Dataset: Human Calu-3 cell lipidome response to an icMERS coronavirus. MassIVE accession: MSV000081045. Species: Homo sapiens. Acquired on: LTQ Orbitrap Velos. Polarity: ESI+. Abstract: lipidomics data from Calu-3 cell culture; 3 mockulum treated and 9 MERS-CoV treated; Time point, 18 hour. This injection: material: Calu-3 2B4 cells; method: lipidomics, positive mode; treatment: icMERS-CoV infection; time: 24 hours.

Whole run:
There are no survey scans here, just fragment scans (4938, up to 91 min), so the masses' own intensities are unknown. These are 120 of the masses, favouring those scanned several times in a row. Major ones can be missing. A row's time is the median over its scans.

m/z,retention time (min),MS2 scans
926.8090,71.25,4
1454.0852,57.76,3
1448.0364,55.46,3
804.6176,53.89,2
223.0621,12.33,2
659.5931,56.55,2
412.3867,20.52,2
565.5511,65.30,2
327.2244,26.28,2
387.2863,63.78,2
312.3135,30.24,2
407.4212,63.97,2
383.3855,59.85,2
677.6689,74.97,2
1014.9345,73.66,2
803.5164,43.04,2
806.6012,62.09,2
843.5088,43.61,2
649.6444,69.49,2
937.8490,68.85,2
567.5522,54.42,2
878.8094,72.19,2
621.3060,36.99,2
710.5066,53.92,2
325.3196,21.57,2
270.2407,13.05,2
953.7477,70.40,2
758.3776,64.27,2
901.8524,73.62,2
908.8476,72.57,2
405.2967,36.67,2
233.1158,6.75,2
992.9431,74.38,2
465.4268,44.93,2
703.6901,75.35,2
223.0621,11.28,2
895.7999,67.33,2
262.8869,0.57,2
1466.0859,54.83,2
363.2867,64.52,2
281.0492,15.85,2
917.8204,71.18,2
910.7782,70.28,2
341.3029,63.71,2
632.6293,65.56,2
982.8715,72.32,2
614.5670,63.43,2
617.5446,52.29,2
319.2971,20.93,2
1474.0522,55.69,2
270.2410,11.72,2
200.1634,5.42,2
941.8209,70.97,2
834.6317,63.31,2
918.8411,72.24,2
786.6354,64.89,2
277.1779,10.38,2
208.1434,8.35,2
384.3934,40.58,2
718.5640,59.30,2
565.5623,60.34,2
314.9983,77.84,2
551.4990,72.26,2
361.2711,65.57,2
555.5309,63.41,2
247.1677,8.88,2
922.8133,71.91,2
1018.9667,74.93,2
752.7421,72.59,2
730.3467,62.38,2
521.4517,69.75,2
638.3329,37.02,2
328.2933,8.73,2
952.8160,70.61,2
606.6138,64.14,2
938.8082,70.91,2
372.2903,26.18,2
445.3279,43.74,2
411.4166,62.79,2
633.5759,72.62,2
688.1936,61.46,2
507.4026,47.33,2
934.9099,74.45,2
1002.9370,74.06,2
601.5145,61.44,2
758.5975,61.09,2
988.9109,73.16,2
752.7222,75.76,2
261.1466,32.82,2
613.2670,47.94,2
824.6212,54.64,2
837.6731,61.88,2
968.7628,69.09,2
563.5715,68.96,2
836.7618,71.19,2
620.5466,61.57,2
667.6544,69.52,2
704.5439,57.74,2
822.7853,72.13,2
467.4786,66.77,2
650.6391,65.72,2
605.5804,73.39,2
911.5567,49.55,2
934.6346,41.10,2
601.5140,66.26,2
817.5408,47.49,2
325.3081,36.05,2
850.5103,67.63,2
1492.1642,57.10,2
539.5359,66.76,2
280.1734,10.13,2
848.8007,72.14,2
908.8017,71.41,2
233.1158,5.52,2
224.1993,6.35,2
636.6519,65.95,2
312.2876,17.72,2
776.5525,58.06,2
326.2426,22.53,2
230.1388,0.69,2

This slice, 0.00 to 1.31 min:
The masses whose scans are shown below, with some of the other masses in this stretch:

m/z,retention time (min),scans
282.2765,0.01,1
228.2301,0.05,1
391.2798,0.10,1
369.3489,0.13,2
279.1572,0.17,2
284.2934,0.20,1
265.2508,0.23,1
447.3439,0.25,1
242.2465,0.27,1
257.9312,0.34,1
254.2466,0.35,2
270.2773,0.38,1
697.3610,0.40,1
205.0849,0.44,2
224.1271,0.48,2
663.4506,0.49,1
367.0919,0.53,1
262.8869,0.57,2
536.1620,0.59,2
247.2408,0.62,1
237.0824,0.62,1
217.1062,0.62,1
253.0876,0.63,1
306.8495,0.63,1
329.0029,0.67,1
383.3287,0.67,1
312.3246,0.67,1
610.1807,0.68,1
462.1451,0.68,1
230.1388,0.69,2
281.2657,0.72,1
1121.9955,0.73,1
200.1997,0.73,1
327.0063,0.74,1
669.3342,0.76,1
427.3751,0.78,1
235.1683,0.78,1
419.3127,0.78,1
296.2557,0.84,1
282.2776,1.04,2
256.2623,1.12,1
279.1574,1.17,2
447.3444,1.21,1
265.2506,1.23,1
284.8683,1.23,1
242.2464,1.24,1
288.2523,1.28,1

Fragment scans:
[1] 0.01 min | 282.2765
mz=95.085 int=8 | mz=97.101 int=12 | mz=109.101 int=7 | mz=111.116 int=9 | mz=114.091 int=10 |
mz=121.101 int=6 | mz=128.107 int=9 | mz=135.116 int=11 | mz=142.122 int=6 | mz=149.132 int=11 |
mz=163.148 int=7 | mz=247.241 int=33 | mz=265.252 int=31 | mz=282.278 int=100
A weak lead: FA 18:1 amide, C18H35NO, [M+H]+.
Peaks:
  m/z 282.278 C18H36NO+ precursor
  m/z 265.252 C18H33O+ loss of NH3
  m/z 247.241 C18H31+ loss of H2O + NH3
  m/z 149.132 C11H17+
  m/z 142.122 C8H16NO+ loss of C10H20
  m/z 135.116 C10H15+
  m/z 128.107 C7H14NO+ loss of C11H22
  m/z 121.101 C9H13+
  m/z 114.091 C6H12NO+ loss of C12H24
  m/z 111.116 C8H15+ loss of C10H21NO
  m/z 109.101 C8H13+ loss of C10H23NO
  m/z 97.101 C7H13+ loss of C11H23NO
  m/z 95.085 C7H11+ loss of C11H25NO

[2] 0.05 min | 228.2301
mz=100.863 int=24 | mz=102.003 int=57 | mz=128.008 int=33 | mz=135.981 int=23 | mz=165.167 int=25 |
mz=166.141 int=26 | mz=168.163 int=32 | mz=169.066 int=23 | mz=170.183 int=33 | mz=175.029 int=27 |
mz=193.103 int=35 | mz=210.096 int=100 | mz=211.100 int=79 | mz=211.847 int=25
Best ion formula, uncertain: C14H30NO+. This scan alone may not settle the call. Much of the strong signal is not assigned to this ion.

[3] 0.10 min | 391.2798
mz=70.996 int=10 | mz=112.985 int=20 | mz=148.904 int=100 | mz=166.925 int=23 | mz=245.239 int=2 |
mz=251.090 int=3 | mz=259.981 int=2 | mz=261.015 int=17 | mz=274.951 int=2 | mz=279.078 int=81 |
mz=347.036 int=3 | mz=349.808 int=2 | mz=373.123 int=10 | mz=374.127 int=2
Best ion formula, uncertain: C24H39O4+. This scan alone may not settle the call. Much of the strong signal is not assigned to this ion.

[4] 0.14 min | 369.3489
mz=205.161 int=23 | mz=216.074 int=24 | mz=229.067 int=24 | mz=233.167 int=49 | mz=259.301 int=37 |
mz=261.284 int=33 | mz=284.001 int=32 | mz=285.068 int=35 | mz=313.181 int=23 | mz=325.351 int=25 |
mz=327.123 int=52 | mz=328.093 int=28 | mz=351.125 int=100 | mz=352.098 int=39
Ion formula C27H45+; adduct and structure open. This scan alone may not settle the call. Much of the strong signal is not assigned to this ion.

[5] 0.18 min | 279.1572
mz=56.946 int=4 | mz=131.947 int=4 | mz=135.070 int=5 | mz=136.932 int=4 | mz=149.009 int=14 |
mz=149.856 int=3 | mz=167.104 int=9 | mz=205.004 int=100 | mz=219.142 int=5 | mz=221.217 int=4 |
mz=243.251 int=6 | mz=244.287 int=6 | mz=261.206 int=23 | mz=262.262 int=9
Ion formula C16H23O4+; adduct and structure open. This scan alone may not settle the call. Much of the strong signal is not assigned to this ion.

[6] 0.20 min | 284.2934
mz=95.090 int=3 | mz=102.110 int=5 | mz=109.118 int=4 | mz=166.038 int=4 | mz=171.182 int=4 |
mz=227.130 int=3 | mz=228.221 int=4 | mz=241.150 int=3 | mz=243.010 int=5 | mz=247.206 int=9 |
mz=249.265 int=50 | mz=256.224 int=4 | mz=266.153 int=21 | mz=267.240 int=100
Best ion formula, uncertain: C18H38NO+. Much of the strong signal is not assigned to this ion.

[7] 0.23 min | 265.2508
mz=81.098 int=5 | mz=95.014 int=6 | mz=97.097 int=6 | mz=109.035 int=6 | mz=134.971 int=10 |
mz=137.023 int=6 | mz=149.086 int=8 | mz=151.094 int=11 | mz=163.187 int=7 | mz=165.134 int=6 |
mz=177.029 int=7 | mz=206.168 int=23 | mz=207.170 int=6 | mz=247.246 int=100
Ion formula C18H33O+; adduct and structure open. This scan alone may not settle the call. Much of the strong signal is not assigned to this ion.

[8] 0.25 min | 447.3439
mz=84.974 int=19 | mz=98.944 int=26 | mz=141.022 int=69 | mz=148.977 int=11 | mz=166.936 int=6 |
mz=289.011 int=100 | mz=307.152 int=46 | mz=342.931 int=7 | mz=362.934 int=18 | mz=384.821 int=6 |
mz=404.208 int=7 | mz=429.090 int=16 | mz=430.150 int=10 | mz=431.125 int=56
Best ion formula, uncertain: C28H47O4+. This scan alone may not settle the call. Much of the strong signal is not assigned to this ion.

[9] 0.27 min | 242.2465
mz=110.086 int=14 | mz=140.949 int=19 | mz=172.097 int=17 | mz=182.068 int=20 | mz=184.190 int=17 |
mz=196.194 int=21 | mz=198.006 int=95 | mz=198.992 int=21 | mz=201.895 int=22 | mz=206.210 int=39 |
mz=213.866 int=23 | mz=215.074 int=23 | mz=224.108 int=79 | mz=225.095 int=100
Best ion formula, uncertain: C15H32NO+. This scan alone may not settle the call. Much of the strong signal is not assigned to this ion.

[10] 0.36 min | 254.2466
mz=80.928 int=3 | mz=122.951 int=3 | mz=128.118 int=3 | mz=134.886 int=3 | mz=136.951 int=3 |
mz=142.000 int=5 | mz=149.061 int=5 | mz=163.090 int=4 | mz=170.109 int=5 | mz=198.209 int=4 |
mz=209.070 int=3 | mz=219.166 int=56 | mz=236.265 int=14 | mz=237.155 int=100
Ion formula C16H32NO+; adduct and structure open. This scan alone may not settle the call. Much of the strong signal is not assigned to this ion.

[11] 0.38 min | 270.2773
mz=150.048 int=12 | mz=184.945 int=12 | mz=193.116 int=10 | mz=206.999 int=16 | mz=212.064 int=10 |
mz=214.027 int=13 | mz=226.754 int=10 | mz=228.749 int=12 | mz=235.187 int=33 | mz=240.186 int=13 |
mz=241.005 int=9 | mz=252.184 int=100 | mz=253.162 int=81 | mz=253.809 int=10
Best ion formula, uncertain: C17H36NO+. Much of the strong signal is not assigned to this ion.

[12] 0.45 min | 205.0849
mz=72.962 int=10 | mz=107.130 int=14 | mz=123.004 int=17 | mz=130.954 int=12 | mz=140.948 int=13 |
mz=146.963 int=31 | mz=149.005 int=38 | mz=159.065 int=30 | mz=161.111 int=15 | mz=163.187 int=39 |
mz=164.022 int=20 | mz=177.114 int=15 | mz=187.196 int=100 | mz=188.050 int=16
Likely inorganic or metal-containing ion. This scan alone may not settle the call.

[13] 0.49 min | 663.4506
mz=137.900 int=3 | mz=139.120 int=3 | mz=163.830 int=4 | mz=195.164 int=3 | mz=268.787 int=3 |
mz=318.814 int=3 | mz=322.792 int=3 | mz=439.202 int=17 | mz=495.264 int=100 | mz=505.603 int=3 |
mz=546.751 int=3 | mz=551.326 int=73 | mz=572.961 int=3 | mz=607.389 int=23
[M+H]+ of C42H63O4P; probably Tris(2,4-di-tert-butylphenyl)phosphate, CC(C)(C)c1ccc(OP(=O)(Oc2ccc(C(C)(C)C)cc2C(C)(C)C)Oc2ccc(C(C)(C)C)cc2C(C)(C)C)c(C(C)(C)C)c1 or a near isomer. Class: Organic phosphoric acids and derivatives.
Peaks:
  m/z 607.389 C38H56O4P+ loss of C4H8
  m/z 551.326 C34H48O4P+ loss of C8H16
  m/z 495.264 C30H40O4P+ loss of C12H24
  m/z 439.202 C26H32O4P+
Structure candidates for C42H63O4P [M+H]+, most likely first:
  Tris(2,4-di-tert-butylphenyl)phosphate, CC(C)(C)c1ccc(OP(=O)(Oc2ccc(C(C)(C)C)cc2C(C)(C)C)Oc2ccc(C(C)(C)C)cc2C(C)(C)C)c(C(C)(C)C)c1 (0.40)
  tris(3,5-ditert-butylphenyl) phosphate, CC(C)(C)c1cc(OP(=O)(Oc2cc(C(C)(C)C)cc(C(C)(C)C)c2)Oc2cc(C(C)(C)C)cc(C(C)(C)C)c2)cc(C(C)(C)C)c1 (0.04)
  something else (0.56)

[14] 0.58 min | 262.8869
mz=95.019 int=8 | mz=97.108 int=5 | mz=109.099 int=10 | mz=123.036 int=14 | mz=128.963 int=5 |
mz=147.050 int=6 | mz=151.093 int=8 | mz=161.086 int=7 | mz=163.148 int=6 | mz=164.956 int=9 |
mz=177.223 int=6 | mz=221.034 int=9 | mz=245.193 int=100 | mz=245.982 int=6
Likely inorganic or metal-containing ion. This scan alone may not settle the call.

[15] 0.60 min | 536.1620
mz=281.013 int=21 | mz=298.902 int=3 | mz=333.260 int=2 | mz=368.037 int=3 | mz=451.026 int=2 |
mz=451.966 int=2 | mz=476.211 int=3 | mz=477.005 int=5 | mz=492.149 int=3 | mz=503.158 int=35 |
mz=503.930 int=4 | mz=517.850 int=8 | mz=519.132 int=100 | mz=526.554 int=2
Likely siloxane background ion. This scan alone may not settle the call.

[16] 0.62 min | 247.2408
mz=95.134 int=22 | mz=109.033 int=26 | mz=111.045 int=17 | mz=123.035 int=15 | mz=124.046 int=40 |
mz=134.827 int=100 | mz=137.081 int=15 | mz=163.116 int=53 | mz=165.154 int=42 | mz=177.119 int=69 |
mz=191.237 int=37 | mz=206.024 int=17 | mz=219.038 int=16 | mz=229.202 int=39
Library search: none. Formula: undetermined.

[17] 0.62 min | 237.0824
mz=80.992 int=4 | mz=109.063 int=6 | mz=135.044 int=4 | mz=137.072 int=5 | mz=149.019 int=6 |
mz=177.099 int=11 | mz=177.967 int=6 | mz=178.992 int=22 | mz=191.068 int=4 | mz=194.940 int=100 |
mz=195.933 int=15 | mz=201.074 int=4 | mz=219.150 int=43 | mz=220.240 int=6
Likely inorganic or metal-containing ion. This scan alone may not settle the call.

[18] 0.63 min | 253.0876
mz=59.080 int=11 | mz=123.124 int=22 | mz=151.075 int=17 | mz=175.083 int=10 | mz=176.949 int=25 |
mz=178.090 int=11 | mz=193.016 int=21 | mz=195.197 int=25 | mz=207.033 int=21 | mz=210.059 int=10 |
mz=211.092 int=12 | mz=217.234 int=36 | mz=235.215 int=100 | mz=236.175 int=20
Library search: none. Formula: undetermined. Fragments with one fitting formula: 151.075 C9H11O2+.

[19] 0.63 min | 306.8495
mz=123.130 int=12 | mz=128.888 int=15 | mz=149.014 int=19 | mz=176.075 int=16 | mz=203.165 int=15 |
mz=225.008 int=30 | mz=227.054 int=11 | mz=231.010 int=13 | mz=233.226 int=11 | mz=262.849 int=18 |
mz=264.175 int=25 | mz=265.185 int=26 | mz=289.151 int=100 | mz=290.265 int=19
Likely inorganic or metal-containing ion. This scan alone may not settle the call.

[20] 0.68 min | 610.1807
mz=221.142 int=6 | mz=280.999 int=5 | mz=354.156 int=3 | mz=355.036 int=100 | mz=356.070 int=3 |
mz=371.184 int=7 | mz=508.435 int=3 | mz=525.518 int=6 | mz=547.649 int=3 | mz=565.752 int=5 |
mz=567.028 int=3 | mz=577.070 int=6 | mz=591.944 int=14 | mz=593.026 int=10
Likely siloxane background ion. This scan alone may not settle the call.

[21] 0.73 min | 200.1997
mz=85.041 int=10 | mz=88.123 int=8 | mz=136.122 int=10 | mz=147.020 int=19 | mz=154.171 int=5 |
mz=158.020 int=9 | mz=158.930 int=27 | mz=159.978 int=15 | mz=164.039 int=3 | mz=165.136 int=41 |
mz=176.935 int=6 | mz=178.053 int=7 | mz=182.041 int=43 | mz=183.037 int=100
Best ion formula, uncertain: C12H26NO+. Much of the strong signal is not assigned to this ion.

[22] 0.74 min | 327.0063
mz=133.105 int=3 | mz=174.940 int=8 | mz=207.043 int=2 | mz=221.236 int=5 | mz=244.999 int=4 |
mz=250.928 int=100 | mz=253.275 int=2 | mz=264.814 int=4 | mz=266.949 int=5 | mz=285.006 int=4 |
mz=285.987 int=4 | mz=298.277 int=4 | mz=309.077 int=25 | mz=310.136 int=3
Best ion formula, uncertain: C9H19Cl3O4P+. This scan alone may not settle the call. Much of the strong signal is not assigned to this ion.

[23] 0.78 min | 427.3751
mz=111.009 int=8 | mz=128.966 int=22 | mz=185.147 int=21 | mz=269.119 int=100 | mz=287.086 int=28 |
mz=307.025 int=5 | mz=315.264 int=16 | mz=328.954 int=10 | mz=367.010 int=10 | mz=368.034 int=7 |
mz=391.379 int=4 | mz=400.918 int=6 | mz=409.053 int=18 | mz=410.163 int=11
Best ion formula, uncertain: C26H51O4+. This scan alone may not settle the call. Much of the strong signal is not assigned to this ion.

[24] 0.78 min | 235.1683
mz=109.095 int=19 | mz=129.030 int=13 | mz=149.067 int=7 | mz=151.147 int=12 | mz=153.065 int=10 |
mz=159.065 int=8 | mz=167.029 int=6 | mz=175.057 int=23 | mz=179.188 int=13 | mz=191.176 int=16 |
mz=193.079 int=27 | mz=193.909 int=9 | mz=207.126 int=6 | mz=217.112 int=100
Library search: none. Formula: undetermined.

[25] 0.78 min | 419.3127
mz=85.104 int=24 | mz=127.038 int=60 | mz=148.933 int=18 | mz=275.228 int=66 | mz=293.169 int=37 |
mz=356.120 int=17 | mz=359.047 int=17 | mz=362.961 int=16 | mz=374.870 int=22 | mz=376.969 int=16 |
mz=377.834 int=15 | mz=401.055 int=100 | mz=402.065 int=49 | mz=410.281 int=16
Best ion formula, uncertain: C26H43O4+. Much of the strong signal is not assigned to this ion.

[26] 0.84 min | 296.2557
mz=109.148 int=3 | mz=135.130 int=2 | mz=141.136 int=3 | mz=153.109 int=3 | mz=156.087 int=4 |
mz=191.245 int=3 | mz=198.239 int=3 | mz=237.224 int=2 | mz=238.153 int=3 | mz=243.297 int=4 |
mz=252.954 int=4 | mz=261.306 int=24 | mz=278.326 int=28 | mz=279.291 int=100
Best ion formula, uncertain: C18H34NO2+. This scan alone may not settle the call. Much of the strong signal is not assigned to this ion.

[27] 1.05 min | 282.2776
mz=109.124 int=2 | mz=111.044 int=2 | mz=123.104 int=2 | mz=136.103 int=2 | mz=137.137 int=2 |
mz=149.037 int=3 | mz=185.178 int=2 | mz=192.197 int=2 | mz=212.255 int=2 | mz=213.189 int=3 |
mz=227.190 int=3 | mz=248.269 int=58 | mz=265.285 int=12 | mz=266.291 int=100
Best ion formula, uncertain: C18H36NO+. This scan alone may not settle the call. Much of the strong signal is not assigned to this ion.

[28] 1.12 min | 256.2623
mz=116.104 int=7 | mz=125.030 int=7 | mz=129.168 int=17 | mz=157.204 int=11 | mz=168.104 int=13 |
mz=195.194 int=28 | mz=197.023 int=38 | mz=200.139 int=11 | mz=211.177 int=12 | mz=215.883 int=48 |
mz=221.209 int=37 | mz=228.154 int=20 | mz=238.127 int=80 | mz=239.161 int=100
Best ion formula, uncertain: C16H34NO+. This scan alone may not settle the call. Much of the strong signal is not assigned to this ion.

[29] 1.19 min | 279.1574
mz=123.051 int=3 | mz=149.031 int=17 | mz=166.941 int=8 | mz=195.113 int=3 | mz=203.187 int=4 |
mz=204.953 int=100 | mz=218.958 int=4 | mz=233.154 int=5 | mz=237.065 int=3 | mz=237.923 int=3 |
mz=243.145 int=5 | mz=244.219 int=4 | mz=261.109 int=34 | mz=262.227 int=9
Best ion formula, uncertain: C16H23O4+. This scan alone may not settle the call. Much of the strong signal is not assigned to this ion.

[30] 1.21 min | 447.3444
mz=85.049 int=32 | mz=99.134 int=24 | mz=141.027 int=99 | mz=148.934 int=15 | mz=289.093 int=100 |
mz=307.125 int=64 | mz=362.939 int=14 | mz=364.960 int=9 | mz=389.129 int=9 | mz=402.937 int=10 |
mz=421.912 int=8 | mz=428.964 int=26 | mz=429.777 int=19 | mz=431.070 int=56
Best ion formula, uncertain: C28H47O4+. This scan alone may not settle the call. Much of the strong signal is not assigned to this ion.

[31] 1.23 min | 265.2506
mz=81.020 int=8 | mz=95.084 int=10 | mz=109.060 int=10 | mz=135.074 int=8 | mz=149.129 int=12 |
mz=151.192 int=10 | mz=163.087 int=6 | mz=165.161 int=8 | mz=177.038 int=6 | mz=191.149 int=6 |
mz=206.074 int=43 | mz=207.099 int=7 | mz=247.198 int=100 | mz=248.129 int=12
Best ion formula, uncertain: C18H33O+. This scan alone may not settle the call. Much of the strong signal is not assigned to this ion.

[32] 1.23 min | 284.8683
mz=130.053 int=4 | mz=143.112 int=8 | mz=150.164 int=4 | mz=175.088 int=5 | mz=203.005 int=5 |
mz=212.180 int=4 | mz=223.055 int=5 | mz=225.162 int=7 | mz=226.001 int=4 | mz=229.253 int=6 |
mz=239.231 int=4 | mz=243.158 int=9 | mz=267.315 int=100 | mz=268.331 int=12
Likely inorganic or metal-containing ion. This scan alone may not settle the call.

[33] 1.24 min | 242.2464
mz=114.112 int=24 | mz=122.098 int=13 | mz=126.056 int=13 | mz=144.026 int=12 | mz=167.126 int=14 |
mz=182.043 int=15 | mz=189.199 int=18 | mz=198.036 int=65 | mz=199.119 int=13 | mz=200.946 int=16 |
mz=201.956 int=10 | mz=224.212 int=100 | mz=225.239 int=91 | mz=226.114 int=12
Best ion formula, uncertain: C15H32NO+. Much of the strong signal is not assigned to this ion.

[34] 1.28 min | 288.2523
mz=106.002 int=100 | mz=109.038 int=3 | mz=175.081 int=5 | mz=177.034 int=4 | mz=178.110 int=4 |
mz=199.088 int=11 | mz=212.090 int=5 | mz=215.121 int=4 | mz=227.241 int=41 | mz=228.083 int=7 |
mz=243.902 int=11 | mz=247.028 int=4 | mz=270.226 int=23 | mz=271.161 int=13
Best ion formula, uncertain: C16H34NO3+. This scan alone may not settle the call. Much of the strong signal is not assigned to this ion.

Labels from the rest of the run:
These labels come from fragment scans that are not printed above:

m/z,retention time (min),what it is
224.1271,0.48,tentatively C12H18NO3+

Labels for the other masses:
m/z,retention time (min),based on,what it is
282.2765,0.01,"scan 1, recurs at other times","tentatively FA 18:1 amide, C18H35NO [M+H]+, usually a lab contaminant (perhaps background, or a peak's tail)"
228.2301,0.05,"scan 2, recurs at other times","tentatively C14H30NO+ (the spectrum may be mixed) (perhaps background, or a peak's tail)"
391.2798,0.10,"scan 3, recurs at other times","tentatively C24H39O4+ (the spectrum may be mixed) (perhaps background, or a peak's tail)"
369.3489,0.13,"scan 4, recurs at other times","probably C27H45+ (the spectrum may be mixed) (perhaps background, or a peak's tail)"
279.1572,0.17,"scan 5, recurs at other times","probably C16H23O4+ (the spectrum may be mixed) (perhaps background, or a peak's tail)"
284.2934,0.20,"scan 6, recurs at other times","tentatively C18H38NO+ (the spectrum may be mixed) (perhaps background, or a peak's tail)"
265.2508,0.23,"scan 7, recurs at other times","probably C18H33O+ (the spectrum may be mixed) (perhaps background, or a peak's tail)"
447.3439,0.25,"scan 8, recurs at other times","tentatively C28H47O4+ (the spectrum may be mixed) (perhaps background, or a peak's tail)"
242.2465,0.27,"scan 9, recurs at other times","tentatively C15H32NO+ (the spectrum may be mixed) (perhaps background, or a peak's tail)"
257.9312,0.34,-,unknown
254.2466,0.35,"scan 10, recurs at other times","probably C16H32NO+ (the spectrum may be mixed) (perhaps background, or a peak's tail)"
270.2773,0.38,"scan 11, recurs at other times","tentatively C17H36NO+ (the spectrum may be mixed) (perhaps background, or a peak's tail)"
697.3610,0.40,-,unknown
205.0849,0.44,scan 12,probably an inorganic or metal-containing ion
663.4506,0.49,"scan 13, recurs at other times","likely Tris(2,4-di-tert-butylphenyl)phosphate or an isomer, C42H63O4P [M+H]+, usually a lab contaminant (perhaps background, or a peak's tail)"
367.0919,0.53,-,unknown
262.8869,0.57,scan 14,probably an inorganic or metal-containing ion
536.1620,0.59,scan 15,probably a siloxane background ion
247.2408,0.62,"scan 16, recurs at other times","unknown (perhaps background, or a peak's tail)"
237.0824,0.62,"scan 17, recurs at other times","probably an inorganic or metal-containing ion (perhaps background, or a peak's tail)"
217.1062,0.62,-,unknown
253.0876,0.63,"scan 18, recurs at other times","unknown (perhaps background, or a peak's tail)"
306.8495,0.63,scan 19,probably an inorganic or metal-containing ion
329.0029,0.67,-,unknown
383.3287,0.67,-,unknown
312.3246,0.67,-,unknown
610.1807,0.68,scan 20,probably a siloxane background ion
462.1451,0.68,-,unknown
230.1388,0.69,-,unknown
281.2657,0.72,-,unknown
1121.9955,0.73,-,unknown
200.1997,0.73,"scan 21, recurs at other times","tentatively C12H26NO+ (the spectrum may be mixed) (perhaps background, or a peak's tail)"
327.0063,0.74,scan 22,tentatively C9H19Cl3O4P+ (the spectrum may be mixed)
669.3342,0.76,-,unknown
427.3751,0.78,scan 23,tentatively C26H51O4+ (the spectrum may be mixed)
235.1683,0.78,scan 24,unknown
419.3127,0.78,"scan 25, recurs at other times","tentatively C26H43O4+ (the spectrum may be mixed) (perhaps background, or a peak's tail)"
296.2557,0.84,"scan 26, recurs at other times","tentatively C18H34NO2+ (the spectrum may be mixed) (perhaps background, or a peak's tail)"
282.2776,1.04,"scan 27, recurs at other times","tentatively C18H36NO+ (the spectrum may be mixed) (perhaps background, or a peak's tail)"
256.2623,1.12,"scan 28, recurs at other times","tentatively C16H34NO+ (the spectrum may be mixed) (perhaps background, or a peak's tail)"
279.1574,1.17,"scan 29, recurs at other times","tentatively C16H23O4+ (the spectrum may be mixed) (perhaps background, or a peak's tail)"
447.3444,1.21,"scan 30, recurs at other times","tentatively C28H47O4+ (the spectrum may be mixed) (perhaps background, or a peak's tail)"
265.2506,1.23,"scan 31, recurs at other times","tentatively C18H33O+ (the spectrum may be mixed) (perhaps background, or a peak's tail)"
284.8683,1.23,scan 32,probably an inorganic or metal-containing ion
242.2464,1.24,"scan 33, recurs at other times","tentatively C15H32NO+ (the spectrum may be mixed) (perhaps background, or a peak's tail)"
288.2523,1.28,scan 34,tentatively C16H34NO3+ (the spectrum may be mixed)